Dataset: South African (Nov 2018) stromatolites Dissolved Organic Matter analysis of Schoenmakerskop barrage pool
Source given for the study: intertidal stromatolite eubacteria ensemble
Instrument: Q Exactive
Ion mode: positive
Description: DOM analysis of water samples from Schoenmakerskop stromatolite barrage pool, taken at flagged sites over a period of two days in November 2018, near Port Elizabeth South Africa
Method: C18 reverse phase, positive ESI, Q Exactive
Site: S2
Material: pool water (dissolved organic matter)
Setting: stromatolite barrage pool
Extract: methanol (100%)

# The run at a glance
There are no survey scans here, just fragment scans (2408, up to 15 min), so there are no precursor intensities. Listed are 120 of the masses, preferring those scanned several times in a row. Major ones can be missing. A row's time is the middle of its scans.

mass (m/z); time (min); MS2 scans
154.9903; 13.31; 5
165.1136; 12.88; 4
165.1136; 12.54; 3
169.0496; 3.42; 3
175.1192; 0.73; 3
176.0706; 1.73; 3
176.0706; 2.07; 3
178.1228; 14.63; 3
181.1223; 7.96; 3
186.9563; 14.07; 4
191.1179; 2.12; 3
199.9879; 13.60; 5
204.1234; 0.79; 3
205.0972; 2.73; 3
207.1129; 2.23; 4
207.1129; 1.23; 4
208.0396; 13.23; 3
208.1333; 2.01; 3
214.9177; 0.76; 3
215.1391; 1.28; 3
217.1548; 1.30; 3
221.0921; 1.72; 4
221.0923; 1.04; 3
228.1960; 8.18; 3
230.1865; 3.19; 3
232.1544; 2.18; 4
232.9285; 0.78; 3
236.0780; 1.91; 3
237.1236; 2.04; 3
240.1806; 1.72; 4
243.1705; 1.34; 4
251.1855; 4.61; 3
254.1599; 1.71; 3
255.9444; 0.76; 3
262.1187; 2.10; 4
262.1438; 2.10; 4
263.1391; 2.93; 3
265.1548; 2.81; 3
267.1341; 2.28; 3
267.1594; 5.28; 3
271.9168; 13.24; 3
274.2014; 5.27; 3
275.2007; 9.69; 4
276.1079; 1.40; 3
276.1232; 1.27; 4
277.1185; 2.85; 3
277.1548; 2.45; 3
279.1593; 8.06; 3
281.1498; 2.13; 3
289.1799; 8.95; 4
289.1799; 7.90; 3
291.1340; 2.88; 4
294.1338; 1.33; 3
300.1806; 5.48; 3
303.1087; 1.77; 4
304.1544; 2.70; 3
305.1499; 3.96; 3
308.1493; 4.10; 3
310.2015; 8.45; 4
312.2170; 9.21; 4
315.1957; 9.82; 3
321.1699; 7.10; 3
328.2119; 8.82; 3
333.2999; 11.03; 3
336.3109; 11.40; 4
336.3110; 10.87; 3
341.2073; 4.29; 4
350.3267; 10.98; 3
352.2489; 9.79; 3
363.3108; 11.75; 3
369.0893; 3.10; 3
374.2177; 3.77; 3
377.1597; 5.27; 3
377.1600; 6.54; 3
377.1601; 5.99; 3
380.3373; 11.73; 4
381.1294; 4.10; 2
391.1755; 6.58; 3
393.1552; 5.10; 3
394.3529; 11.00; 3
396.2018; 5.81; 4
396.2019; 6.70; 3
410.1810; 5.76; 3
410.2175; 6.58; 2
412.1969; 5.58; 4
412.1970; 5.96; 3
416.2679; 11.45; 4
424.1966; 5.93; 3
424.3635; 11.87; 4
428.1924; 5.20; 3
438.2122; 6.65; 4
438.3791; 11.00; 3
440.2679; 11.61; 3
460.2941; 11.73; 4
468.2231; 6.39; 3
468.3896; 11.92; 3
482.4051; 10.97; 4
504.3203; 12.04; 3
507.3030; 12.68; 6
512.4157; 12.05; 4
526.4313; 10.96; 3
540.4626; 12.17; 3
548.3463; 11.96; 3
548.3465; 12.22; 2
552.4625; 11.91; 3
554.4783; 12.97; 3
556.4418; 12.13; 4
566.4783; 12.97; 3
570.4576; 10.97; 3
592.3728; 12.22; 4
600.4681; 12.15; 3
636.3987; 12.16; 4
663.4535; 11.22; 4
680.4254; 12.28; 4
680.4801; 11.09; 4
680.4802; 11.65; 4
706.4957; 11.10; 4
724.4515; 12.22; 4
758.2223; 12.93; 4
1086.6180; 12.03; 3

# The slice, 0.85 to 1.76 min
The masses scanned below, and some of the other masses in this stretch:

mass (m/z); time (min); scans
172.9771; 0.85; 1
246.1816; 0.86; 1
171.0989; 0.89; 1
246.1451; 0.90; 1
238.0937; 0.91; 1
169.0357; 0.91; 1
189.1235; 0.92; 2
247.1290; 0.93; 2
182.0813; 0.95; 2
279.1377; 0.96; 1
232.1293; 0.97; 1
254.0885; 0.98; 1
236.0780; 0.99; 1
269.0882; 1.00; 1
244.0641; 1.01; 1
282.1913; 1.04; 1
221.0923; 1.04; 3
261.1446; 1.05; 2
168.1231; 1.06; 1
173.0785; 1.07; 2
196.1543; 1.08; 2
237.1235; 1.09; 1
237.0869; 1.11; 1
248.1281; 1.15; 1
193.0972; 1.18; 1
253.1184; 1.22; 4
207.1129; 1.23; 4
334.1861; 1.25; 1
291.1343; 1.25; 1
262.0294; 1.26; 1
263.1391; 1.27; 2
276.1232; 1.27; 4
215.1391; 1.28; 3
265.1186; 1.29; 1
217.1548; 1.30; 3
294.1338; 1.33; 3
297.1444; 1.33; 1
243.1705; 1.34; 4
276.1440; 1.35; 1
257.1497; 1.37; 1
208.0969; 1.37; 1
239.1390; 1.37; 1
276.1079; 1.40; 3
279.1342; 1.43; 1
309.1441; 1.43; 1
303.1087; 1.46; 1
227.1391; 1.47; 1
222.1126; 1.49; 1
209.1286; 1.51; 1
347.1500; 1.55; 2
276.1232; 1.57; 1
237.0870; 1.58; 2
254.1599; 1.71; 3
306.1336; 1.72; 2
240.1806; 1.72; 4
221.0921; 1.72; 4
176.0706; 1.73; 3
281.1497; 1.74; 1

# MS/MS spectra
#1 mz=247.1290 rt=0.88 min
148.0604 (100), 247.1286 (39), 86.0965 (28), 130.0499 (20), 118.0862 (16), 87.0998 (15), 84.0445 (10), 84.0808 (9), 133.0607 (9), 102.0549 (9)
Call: C10H19N2O5+; most likely C10H18N2O5 as [M+H]+. No structure assigned.
Annotated peaks: 84.0445: C4H6NO+; 84.0808: C5H10N+; 86.0965: C5H12N+; 102.0549: C4H8NO2+; 118.0862: C5H12NO2+; 130.0499: C5H8NO3+; 133.0607: C4H9N2O3+; 148.0604: C5H10NO4+ (loss of C5H9NO); 247.1286: C10H19N2O5+ (precursor)

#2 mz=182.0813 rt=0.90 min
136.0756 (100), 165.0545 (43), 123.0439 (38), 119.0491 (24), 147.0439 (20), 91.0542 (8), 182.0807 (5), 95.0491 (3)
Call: Level 2: Tyrosine | C9H11NO3 | [M+H]+ | NC(Cc1ccc(O)cc1)C(=O)O.
Annotated peaks: 91.0542: C7H7+ (loss of C2H5NO3); 95.0491: C6H7O+ (loss of C3H5NO2); 119.0491: C8H7O+ (loss of CH5NO2); 123.0439: C7H7O2+ (loss of C2H5NO); 136.0756: C8H10NO+ (loss of CH2O2); 147.0439: C9H7O2+ (loss of H2O + NH3); 165.0545: C9H9O3+ (loss of NH3); 182.0807: C9H12NO3+ (precursor)

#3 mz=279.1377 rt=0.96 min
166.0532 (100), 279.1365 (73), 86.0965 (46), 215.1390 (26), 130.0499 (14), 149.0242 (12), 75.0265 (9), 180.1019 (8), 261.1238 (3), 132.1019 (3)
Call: C11H23N2O4S+; most likely C11H22N2O4S as [M+H]+. No structure assigned.
Annotated peaks: 75.0265: C3H7S+; 86.0965: C5H12N+; 130.0499: C5H8NO3+; 149.0242: C8H5O3+; 166.0532: C5H12NO3S+; 180.1019: C10H14NO2+; 215.1390: C10H19N2O3+ (loss of CH4OS); 279.1365: C11H23N2O4S+ (precursor)
Structure candidates for C11H22N2O4S [M+H]+, most likely first: 39% Ile-Met(O), CCC(C)C(N)C(=O)NC(CC[S+](C)[O-])C(=O)O; 18% CC(C)CC(N)C(=O)NC(CCS(C)=O)C(=O)O; 43% none of these

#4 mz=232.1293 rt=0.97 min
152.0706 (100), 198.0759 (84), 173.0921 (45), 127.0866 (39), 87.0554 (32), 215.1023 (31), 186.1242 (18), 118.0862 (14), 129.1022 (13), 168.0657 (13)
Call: C9H18N3O4+; most likely C9H17N3O4 as [M+H]+. No structure assigned.
Annotated peaks: 87.0554: C3H7N2O+; 118.0862: C5H12NO2+; 127.0866: C6H11N2O+; 129.1022: C6H13N2O+; 152.0706: C8H10NO2+; 168.0657: C8H10NO3+; 173.0921: C7H13N2O3+ (loss of C2H5NO); 186.1242: C8H16N3O2+ (loss of CH2O2); 215.1023: C9H15N2O4+ (loss of NH3)
Structure candidates for C9H17N3O4 [M+H]+, most likely first: 32% Asn-Val, CC(C)C(NC(=O)C(N)CC(N)=O)C(=O)O; 68% none of these

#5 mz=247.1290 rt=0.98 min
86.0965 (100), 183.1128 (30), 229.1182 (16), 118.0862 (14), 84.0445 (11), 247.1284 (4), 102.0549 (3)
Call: C10H19N2O5+; most likely C10H18N2O5 as [M+H]+. No structure assigned. Likely class: Carboxylic acids and derivatives.
Annotated peaks: 84.0445: C4H6NO+; 86.0965: C5H12N+; 118.0862: C5H12NO2+; 183.1128: C9H15N2O2+ (loss of CH2O2 + H2O); 229.1182: C10H17N2O4+ (loss of H2O); 247.1284: C10H19N2O5+ (precursor)
Structure candidates for C10H18N2O5 [M+H]+, most likely first: 14% Ile-Asp, CCC(C)C(N)C(=O)NC(CC(=O)O)C(=O)O; 12% Leu-Asp, CC(C)CC(N)C(=O)NC(CC(=O)O)C(=O)O; 3% Asp-Ile, CCC(C)C(NC(=O)C(N)CC(=O)O)C(=O)O; 71% none of these

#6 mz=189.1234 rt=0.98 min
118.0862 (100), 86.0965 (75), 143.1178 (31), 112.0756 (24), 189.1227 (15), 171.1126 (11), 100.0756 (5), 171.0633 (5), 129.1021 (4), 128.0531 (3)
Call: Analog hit: Gly-Val | CC(C)C(NC(=O)CN)C(=O)O | [M+H]+ | delta +14.0157 | +CH2. That gives C8H16N2O3 ([M+H]+). The formula is firmer than the structure.
Annotated peaks: 86.0965: C5H12N+; 112.0756: C6H10NO+ (loss of C2H7NO2); 118.0862: C5H12NO2+ (loss of C3H5NO); 129.1021: C6H13N2O+ (loss of C2H4O2); 143.1178: C7H15N2O+ (loss of CH2O2); 171.1126: C8H15N2O2+ (loss of H2O); 189.1227: C8H17N2O3+ (precursor)

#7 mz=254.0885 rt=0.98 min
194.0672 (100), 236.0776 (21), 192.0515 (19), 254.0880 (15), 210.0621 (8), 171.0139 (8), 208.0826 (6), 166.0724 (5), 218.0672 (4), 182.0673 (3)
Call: C9H12N5O4+; most likely C9H11N5O4 as [M+H]+. No structure assigned.
Annotated peaks: 166.0724: C6H8N5O+ (loss of C3H4O3); 171.0139: C4H3N4O4+ (loss of C5H9N); 192.0515: C7H6N5O2+ (loss of C2H6O2); 194.0672: C7H8N5O2+ (loss of C2H4O2); 208.0826: C8H10N5O2+ (loss of CH2O2); 210.0621: C7H8N5O3+ (loss of C2H4O); 236.0776: C9H10N5O3+ (loss of H2O); 254.0880: C9H12N5O4+ (precursor)

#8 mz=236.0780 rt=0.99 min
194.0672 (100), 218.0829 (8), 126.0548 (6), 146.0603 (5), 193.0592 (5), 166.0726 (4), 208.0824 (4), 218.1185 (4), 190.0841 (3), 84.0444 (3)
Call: Elutes with scan 7, and the two masses fit one molecule, C9H11N5O4, as [M+H]+ there and [M+H-H2O]+ here. So this ion is probably C9H10N5O3+.
Annotated peaks: 126.0548: C6H8NO2+; 166.0726: C6H8N5O+ (loss of C3H2O2); 194.0672: C7H8N5O2+ (loss of C2H2O); 208.0824: C8H10N5O2+ (loss of CO)

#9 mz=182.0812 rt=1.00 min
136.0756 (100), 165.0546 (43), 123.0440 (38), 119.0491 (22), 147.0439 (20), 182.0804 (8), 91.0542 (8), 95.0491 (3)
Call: Level 2: Tyrosine | C9H11NO3 | [M+H]+ | NC(Cc1ccc(O)cc1)C(=O)O.
Annotated peaks: 91.0542: C7H7+ (loss of C2H5NO3); 95.0491: C6H7O+ (loss of C3H5NO2); 119.0491: C8H7O+ (loss of CH5NO2); 123.0440: C7H7O2+ (loss of C2H5NO); 136.0756: C8H10NO+ (loss of CH2O2); 147.0439: C9H7O2+ (loss of H2O + NH3); 165.0546: C9H9O3+ (loss of NH3); 182.0804: C9H12NO3+ (precursor)

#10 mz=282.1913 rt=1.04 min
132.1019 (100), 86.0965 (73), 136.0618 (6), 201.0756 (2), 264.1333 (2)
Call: C12H28NO6+; most likely C12H27NO6 as [M+H]+. No structure assigned.
Annotated peaks: 86.0965: C5H12N+; 132.1019: C6H14NO2+
Structure candidates for C12H27NO6 [M+H]+, most likely first: 12% OCCOCCOCCOCCN(CCO)CCO; 6% OCCOCCNCCOCCOCCOCCO; 82% none of these

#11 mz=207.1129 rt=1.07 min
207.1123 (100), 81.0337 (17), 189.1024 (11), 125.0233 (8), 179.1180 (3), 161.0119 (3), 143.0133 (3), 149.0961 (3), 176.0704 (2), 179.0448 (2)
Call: Ion formula C11H15N2O2+; adduct and structure open.
Annotated peaks: 81.0337: C5H5O+; 149.0961: C10H13O+ (loss of CH2N2O); 176.0704: C10H10NO2+ (loss of CH5N); 179.1180: C10H15N2O+ (loss of CO); 189.1024: C11H13N2O+ (loss of H2O); 207.1123: C11H15N2O2+ (precursor)

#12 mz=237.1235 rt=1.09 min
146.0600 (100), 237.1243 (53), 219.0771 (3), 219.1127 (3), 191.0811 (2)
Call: Ion formula C12H17N2O3+; adduct and structure open.
Annotated peaks: 146.0600: C9H8NO+ (loss of C3H9NO2); 237.1243: C12H17N2O3+ (precursor)

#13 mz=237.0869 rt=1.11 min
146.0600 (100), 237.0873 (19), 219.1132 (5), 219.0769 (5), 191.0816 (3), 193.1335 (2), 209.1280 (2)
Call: Ion formula C11H13N2O4+; adduct and structure open.
Annotated peaks: 146.0600: C9H8NO+ (loss of C2H5NO3); 219.0769: C11H11N2O3+ (loss of H2O); 237.0873: C11H13N2O4+ (precursor)
Structure candidates for C11H12N2O4 [M+H]+, most likely first: 34% 3-(3-hydroxy-2-oxo-2,3-dihydro-1H-indol-3-yl)-alanine, NC(CC1(O)C(=O)Nc2ccccc21)C(=O)O; 6% O=C(O)C(Cc1c[nH]c2ccc(O)cc12)NO; 4% Formylkynurenine, NC(CC(=O)c1ccccc1NC=O)C(=O)O; 56% none of these

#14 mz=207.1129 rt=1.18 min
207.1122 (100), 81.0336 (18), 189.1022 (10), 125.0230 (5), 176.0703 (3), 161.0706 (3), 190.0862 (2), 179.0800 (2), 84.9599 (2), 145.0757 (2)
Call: Ion formula C11H15N2O2+; adduct and structure open.
Annotated peaks: 81.0336: C5H5O+; 145.0757: C9H9N2+ (loss of C2H6O2); 161.0706: C9H9N2O+ (loss of C2H6O); 176.0703: C10H10NO2+ (loss of CH5N); 189.1022: C11H13N2O+ (loss of H2O); 190.0862: C11H12NO2+ (loss of NH3); 207.1122: C11H15N2O2+ (precursor)

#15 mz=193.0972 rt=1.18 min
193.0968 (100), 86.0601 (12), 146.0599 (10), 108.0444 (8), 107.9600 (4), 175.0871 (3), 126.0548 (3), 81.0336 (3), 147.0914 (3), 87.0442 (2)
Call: Ion formula C10H13N2O2+; adduct and structure open.
Annotated peaks: 81.0336: C5H5O+; 86.0601: C4H8NO+; 87.0442: C4H7O2+; 108.0444: C6H6NO+ (loss of C4H7NO); 126.0548: C6H8NO2+ (loss of C4H5N); 146.0599: C9H8NO+ (loss of CH5NO); 147.0914: C9H11N2+ (loss of CH2O2); 175.0871: C10H11N2O+ (loss of H2O); 193.0968: C10H13N2O2+ (precursor)

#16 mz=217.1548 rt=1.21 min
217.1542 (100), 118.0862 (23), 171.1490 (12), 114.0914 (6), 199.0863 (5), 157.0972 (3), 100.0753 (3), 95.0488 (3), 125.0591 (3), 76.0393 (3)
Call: C10H21N2O3+; most likely C10H20N2O3 as [M+H]+. No structure assigned.
Annotated peaks: 76.0393: C2H6NO2+; 95.0488: C6H7O+; 100.0753: C5H10NO+; 114.0914: C6H12NO+; 118.0862: C5H12NO2+ (loss of C5H9NO); 125.0591: C7H9O2+; 157.0972: C7H13N2O2+ (loss of C3H8O); 171.1490: C9H19N2O+ (loss of CH2O2); 217.1542: C10H21N2O3+ (precursor)

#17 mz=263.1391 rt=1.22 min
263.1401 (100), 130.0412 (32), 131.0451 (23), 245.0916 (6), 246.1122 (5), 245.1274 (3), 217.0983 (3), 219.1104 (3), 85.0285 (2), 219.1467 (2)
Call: Ion formula C14H19N2O3+; adduct and structure open.
Annotated peaks: 85.0285: C4H5O2+; 130.0412: C9H6O+•; 131.0451: C4H7N2O3+; 246.1122: C14H16NO3+ (loss of NH3); 263.1401: C14H19N2O3+ (precursor)

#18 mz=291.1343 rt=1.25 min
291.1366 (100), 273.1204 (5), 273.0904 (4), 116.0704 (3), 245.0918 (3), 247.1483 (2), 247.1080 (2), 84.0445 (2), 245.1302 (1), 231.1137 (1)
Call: Neutral losses: C2H6O to 245.0918, C2H4O2 to 231.1137. By mass alone: 116.0704 C5H10NO2+, 84.0445 C4H6NO+.

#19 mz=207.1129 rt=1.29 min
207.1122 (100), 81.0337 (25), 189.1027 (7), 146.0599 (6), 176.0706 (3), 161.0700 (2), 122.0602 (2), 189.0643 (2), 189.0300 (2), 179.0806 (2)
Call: Ion formula C11H15N2O2+; adduct and structure open. Possibly formed in the source.
Annotated peaks: 81.0337: C5H5O+; 122.0602: C7H8NO+ (loss of C4H7NO); 146.0599: C9H8NO+ (loss of C2H7NO); 161.0700: C9H9N2O+ (loss of C2H6O); 176.0706: C10H10NO2+ (loss of CH5N); 179.0806: C9H11N2O2+ (loss of C2H4); 189.1027: C11H13N2O+ (loss of H2O); 207.1122: C11H15N2O2+ (precursor)

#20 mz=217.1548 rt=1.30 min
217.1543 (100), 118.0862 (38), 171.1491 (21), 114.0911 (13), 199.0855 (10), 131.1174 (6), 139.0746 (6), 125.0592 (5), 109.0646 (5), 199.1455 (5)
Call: C10H21N2O3+; most likely C10H20N2O3 as [M+H]+. No structure assigned.
Annotated peaks: 109.0646: C7H9O+; 114.0911: C6H12NO+; 118.0862: C5H12NO2+ (loss of C5H9NO); 125.0592: C7H9O2+; 131.1174: C6H15N2O+ (loss of C4H6O2); 139.0746: C8H11O2+; 171.1491: C9H19N2O+ (loss of CH2O2); 217.1543: C10H21N2O3+ (precursor)

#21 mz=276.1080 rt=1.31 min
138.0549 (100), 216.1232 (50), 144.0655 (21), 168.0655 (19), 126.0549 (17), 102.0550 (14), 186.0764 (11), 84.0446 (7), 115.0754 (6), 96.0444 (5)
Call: Ion formula C11H18NO7+; adduct and structure open.
Annotated peaks: 84.0446: C4H6NO+; 96.0444: C5H6NO+; 102.0550: C4H8NO2+; 115.0754: C6H11O2+; 126.0549: C6H8NO2+; 138.0549: C7H8NO2+; 144.0655: C6H10NO3+; 168.0655: C8H10NO3+; 186.0764: C8H12NO4+ (loss of C3H6O3)

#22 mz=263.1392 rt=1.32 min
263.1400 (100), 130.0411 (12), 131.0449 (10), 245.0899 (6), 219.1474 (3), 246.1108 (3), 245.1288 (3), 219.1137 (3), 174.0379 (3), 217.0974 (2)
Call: Ion formula C14H19N2O3+; adduct and structure open.
Annotated peaks: 130.0411: C9H6O+•; 131.0449: C4H7N2O3+; 217.0974: C12H13N2O2+ (loss of C2H6O); 219.1137: C12H15N2O2+ (loss of C2H4O); 245.1288: C14H17N2O2+ (loss of H2O); 263.1400: C14H19N2O3+ (precursor)
Structure candidates for C14H18N2O3 [M+H]+, most likely first: 25% Prolylyphenylalanine, O=C(O)C(Cc1ccccc1)NC(=O)C1CCCN1; 75% none of these

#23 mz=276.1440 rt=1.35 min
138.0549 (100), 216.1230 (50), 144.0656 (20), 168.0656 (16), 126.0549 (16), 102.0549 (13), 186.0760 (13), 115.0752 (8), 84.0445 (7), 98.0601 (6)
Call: Ion formula C12H22NO6+; adduct and structure open. Likely class: Organooxygen compounds.
Annotated peaks: 84.0445: C4H6NO+; 98.0601: C5H8NO+; 102.0549: C4H8NO2+; 115.0752: C6H11O2+; 126.0549: C6H8NO2+; 138.0549: C7H8NO2+; 144.0656: C6H10NO3+; 186.0760: C8H12NO4+ (loss of C4H10O2); 216.1230: C10H18NO4+ (loss of C2H4O2)

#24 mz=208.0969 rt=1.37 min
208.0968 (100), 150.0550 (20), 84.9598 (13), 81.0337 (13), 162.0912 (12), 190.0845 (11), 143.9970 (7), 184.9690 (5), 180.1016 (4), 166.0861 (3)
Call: Ion formula C11H14NO3+; adduct and structure open.
Annotated peaks: 81.0337: C5H5O+; 150.0550: C8H8NO2+ (loss of C3H6O); 162.0912: C10H12NO+ (loss of CH2O2); 166.0861: C9H12NO2+ (loss of C2H2O); 180.1016: C10H14NO2+ (loss of CO); 208.0968: C11H14NO3+ (precursor)

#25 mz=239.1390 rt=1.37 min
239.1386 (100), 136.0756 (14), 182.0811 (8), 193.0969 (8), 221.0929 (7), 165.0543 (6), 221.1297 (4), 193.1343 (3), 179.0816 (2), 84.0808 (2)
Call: Ion formula C12H19N2O3+; adduct and structure open.
Annotated peaks: 84.0808: C5H10N+; 136.0756: C8H10NO+; 165.0543: C9H9O3+ (loss of C3H10N2); 179.0816: C9H11N2O2+ (loss of C3H8O); 182.0811: C9H12NO3+ (loss of C3H7N); 193.0969: C10H13N2O2+ (loss of C2H6O); 193.1343: C11H17N2O+ (loss of CH2O2); 239.1386: C12H19N2O3+ (precursor)

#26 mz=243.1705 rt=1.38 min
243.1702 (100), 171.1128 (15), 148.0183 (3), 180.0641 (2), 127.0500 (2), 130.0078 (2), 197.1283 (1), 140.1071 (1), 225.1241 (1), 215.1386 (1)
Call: Ion formula C12H23N2O3+; adduct and structure open.
Annotated peaks: 127.0500: C5H7N2O2+; 140.1071: C8H14NO+; 171.1128: C8H15N2O2+ (loss of C4H8O); 197.1283: C10H17N2O2+ (loss of C2H6O); 215.1386: C10H19N2O3+ (loss of C2H4); 243.1702: C12H23N2O3+ (precursor)

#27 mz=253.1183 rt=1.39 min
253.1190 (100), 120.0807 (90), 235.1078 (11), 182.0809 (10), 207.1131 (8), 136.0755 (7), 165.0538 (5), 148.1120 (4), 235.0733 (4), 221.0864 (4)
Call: C12H17N2O4+; most likely C12H16N2O4 as [M+H]+. No structure assigned.
Annotated peaks: 120.0807: C8H10N+; 136.0755: C8H10NO+; 148.1120: C10H14N+; 165.0538: C9H9O3+ (loss of C3H8N2O); 182.0809: C9H12NO3+ (loss of C3H5NO); 207.1131: C11H15N2O2+ (loss of CH2O2); 235.1078: C12H15N2O3+ (loss of H2O); 253.1190: C12H17N2O4+ (precursor)

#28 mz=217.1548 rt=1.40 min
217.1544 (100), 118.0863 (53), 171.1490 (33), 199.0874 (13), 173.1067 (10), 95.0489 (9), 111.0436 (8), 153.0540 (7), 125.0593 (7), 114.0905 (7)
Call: C10H21N2O3+; most likely C10H20N2O3 as [M+H]+. No structure assigned.
Annotated peaks: 95.0489: C6H7O+; 111.0436: C6H7O2+; 114.0905: C6H12NO+; 118.0863: C5H12NO2+ (loss of C5H9NO); 125.0593: C7H9O2+; 171.1490: C9H19N2O+ (loss of CH2O2); 217.1544: C10H21N2O3+ (precursor)

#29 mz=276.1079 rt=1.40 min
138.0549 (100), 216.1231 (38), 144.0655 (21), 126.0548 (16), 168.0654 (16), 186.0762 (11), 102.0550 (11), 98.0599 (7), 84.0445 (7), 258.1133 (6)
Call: Ion formula C11H18NO7+; adduct and structure open.
Annotated peaks: 84.0445: C4H6NO+; 98.0599: C5H8NO+; 102.0550: C4H8NO2+; 126.0548: C6H8NO2+; 138.0549: C7H8NO2+; 144.0655: C6H10NO3+; 168.0654: C8H10NO3+; 186.0762: C8H12NO4+ (loss of C3H6O3)

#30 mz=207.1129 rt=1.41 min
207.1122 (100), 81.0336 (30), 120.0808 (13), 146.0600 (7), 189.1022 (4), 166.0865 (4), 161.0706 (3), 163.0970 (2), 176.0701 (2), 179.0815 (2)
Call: Ion formula C11H15N2O2+; adduct and structure open.
Annotated peaks: 81.0336: C5H5O+; 120.0808: C8H10N+ (loss of C3H5NO2); 146.0600: C9H8NO+ (loss of C2H7NO); 161.0706: C9H9N2O+ (loss of C2H6O); 166.0865: C9H12NO2+ (loss of C2H3N); 176.0701: C10H10NO2+ (loss of CH5N); 179.0815: C9H11N2O2+ (loss of C2H4); 189.1022: C11H13N2O+ (loss of H2O); 207.1122: C11H15N2O2+ (precursor)

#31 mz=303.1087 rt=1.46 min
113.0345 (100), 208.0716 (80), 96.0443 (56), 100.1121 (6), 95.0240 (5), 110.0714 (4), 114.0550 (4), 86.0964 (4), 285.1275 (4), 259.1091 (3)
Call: Formula C14H14N4O4 ([M+H]+), rings plus double bonds: 10. No structure assigned.
Annotated peaks: 95.0240: C4H3N2O+; 96.0443: C5H6NO+; 110.0714: C5H8N3+; 113.0345: C4H5N2O2+; 114.0550: C5H8NO2+; 208.0716: C9H10N3O3+ (loss of C5H5NO)

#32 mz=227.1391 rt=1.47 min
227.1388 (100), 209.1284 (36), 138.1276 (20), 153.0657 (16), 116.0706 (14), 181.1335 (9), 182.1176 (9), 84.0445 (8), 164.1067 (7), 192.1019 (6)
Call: C11H19N2O3+; most likely C11H18N2O3 as [M+H]+. No structure assigned.
Annotated peaks: 84.0445: C4H6NO+; 116.0706: C5H10NO2+; 138.1276: C9H16N+ (loss of C2H3NO3); 153.0657: C7H9N2O2+ (loss of C4H10O); 164.1067: C10H14NO+ (loss of CH5NO2); 181.1335: C10H17N2O+ (loss of CH2O2); 182.1176: C10H16NO2+ (loss of CH3NO); 192.1019: C11H14NO2+ (loss of H2O + NH3); 209.1284: C11H17N2O2+ (loss of H2O); 227.1388: C11H19N2O3+ (precursor)

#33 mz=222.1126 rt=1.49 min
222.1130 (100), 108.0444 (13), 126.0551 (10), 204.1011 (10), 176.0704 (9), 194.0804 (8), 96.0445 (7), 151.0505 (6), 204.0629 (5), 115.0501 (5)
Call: C12H16NO3+; most likely C12H15NO3 as [M+H]+. No structure assigned.
Annotated peaks: 96.0445: C5H6NO+; 108.0444: C6H6NO+; 126.0551: C6H8NO2+ (loss of C6H8O); 176.0704: C10H10NO2+ (loss of C2H6O); 194.0804: C10H12NO3+ (loss of C2H4); 204.1011: C12H14NO2+ (loss of H2O); 222.1130: C12H16NO3+ (precursor)

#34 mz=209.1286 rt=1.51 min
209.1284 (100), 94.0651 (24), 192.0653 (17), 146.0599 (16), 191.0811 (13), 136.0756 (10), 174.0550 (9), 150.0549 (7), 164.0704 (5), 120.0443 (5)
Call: Ion formula C11H17N2O2+; adduct and structure open.
Annotated peaks: 94.0651: C6H8N+; 120.0443: C7H6NO+ (loss of C4H11NO); 136.0756: C8H10NO+ (loss of C3H7NO); 146.0599: C9H8NO+; 150.0549: C8H8NO2+ (loss of C3H9N); 164.0704: C9H10NO2+ (loss of C2H7N); 209.1284: C11H17N2O2+ (precursor)

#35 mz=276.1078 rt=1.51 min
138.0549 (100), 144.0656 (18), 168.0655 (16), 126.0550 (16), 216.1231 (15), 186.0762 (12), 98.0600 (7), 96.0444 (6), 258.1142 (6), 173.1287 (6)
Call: [M+H-H2O]+ of C11H19NO8, probably N-Acetylmuramic Acid, CC(=O)NC1C(O)OC(CO)C(O)C1OC(C)C(=O)O. Likely class: Organooxygen compounds.
Annotated peaks: 96.0444: C5H6NO+; 98.0600: C5H8NO+; 126.0550: C6H8NO2+; 138.0549: C7H8NO2+; 144.0656: C6H10NO3+; 168.0655: C8H10NO3+; 186.0762: C8H12NO4+ (loss of C3H6O3)
Structure candidates, most likely first: 74% N-Acetylmuramic Acid, CC(=O)NC1C(O)OC(CO)C(O)C1OC(C)C(=O)O as [M+H-H2O]+; 13% CC(O)=NC1C2OCC(O2)C(O)C1OC(C)C(=O)O as [M+H]+; 13% none of these

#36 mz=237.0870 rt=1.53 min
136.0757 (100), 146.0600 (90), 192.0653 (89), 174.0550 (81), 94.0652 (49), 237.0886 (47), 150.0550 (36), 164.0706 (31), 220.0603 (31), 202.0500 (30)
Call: Putatively Formylkynurenine (C11H12N2O4, [M+H]+): NC(CC(=O)c1ccccc1NC=O)C(=O)O.
Annotated peaks: 94.0652: C6H8N+; 136.0757: C8H10NO+; 146.0600: C9H8NO+ (loss of C2H5NO3); 150.0550: C8H8NO2+ from *C(=O)c1ccccc1NC=O; 164.0706: C9H10NO2+ from *CC(=O)c1ccccc1NC=O; 174.0550: C10H8NO2+ (loss of CH5NO2); 192.0653: C10H10NO3+ (loss of CH3NO); 202.0500: C11H8NO3+ (loss of H2O + NH3); 220.0603: C11H10NO4+ (loss of NH3); 237.0886: C11H13N2O4+ (precursor)

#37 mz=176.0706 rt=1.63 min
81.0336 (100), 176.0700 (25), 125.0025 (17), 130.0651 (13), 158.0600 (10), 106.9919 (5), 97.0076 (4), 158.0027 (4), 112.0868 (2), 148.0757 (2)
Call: [M+H]+ of C10H9NO2; best candidate, uncertain: O=Cc1cccn1Cc1ccco1.
Annotated peaks: 81.0336: C5H5O+ (loss of C5H5NO); 130.0651: C9H8N+ (loss of CH2O2); 158.0600: C10H8NO+ (loss of H2O); 176.0700: C10H10NO2+ (precursor)
Structure candidates for C10H9NO2 [M+H]+, most likely first: 64% O=Cc1cccn1Cc1ccco1; 36% none of these

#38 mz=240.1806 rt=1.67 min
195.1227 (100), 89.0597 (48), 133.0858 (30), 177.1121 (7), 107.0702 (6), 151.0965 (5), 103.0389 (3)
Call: C10H26NO5+; most likely C10H22O5 as [M+NH4]+. No structure assigned. Likely class: Organooxygen compounds.
Annotated peaks: 89.0597: C4H9O2+; 107.0702: C4H11O3+; 151.0965: C6H15O4+ (loss of C4H11NO); 177.1121: C8H17O4+; 195.1227: C8H19O5+ (loss of C2H7N)
Structure candidates for C10H22O5 [M+NH4]+, most likely first: 43% 3,6,9,12-Tetraoxatetradecan-1-ol, CCOCCOCCOCCOCCO; 57% none of these

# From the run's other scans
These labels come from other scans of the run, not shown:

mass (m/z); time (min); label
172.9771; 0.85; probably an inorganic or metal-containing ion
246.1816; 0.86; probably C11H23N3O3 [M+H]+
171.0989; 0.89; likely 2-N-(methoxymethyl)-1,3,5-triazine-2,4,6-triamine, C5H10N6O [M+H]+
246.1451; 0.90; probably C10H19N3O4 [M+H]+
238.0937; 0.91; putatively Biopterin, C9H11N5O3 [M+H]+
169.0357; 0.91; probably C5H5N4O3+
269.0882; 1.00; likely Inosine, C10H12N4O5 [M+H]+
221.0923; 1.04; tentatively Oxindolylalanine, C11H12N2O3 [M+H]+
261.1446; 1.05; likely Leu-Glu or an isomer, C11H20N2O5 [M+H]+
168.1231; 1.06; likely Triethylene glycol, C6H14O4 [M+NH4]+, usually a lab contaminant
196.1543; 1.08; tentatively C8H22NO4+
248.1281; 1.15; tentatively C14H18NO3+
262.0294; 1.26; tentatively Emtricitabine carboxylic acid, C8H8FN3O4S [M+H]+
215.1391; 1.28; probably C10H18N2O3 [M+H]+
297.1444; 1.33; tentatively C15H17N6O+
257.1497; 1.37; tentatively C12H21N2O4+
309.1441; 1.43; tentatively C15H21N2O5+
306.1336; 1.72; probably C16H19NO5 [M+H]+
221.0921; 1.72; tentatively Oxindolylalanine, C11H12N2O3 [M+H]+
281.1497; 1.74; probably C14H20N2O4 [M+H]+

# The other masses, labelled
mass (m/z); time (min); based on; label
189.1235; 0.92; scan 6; probably C8H16N2O3 [M+H]+
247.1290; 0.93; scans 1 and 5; probably C10H18N2O5 [M+H]+
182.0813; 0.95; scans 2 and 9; putatively Tyrosine, C9H11NO3 [M+H]+
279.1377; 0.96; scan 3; probably C11H22N2O4S [M+H]+
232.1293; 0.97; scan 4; probably C9H17N3O4 [M+H]+
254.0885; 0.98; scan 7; probably C9H11N5O4 [M+H]+
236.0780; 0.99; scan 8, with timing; probably [M+H-H2O]+ of the molecule that gives 254.0885 (C9H11N5O4)
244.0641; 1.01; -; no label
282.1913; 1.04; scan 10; probably C12H27NO6 [M+H]+
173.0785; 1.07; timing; probably [M+Na]+ of the molecule that gives 168.1231 (likely Triethylene glycol), usually a lab contaminant
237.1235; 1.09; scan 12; C12H17N2O3+
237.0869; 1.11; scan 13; C11H13N2O4+
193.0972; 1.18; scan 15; C10H13N2O2+
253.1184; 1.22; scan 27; probably C12H16N2O4 [M+H]+
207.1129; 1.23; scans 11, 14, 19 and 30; C11H15N2O2+
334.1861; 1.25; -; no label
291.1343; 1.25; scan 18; no label
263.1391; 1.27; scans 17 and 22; C14H19N2O3+
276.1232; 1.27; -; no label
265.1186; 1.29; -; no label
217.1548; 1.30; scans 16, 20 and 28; probably C10H20N2O3 [M+H]+
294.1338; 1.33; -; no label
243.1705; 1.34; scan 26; C12H23N2O3+
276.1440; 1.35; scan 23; C12H22NO6+
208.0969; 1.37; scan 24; C11H14NO3+
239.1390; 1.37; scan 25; C12H19N2O3+
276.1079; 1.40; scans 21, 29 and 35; likely N-Acetylmuramic Acid, C11H19NO8 [M+H-H2O]+
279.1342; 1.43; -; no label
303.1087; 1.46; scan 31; probably C14H14N4O4 [M+H]+
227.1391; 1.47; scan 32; probably C11H18N2O3 [M+H]+
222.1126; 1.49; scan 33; probably C12H15NO3 [M+H]+
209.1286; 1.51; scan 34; C11H17N2O2+
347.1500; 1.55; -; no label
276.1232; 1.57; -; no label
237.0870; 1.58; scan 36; putatively Formylkynurenine, C11H12N2O4 [M+H]+
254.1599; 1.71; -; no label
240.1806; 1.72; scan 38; probably C10H22O5 [M+NH4]+
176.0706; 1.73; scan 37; tentatively O=Cc1cccn1Cc1ccco1, C10H9NO2 [M+H]+

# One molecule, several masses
- At 0.98 min, 2 masses probably come from one molecule, C9H11N5O4: 254.0885 [M+H]+ and 236.0780 [M+H-H2O]+.
- At 1.06 min, 2 masses probably come from one molecule, likely Triethylene glycol (C6H14O4), usually a lab contaminant: 168.1231 [M+NH4]+ and 173.0785 [M+Na]+.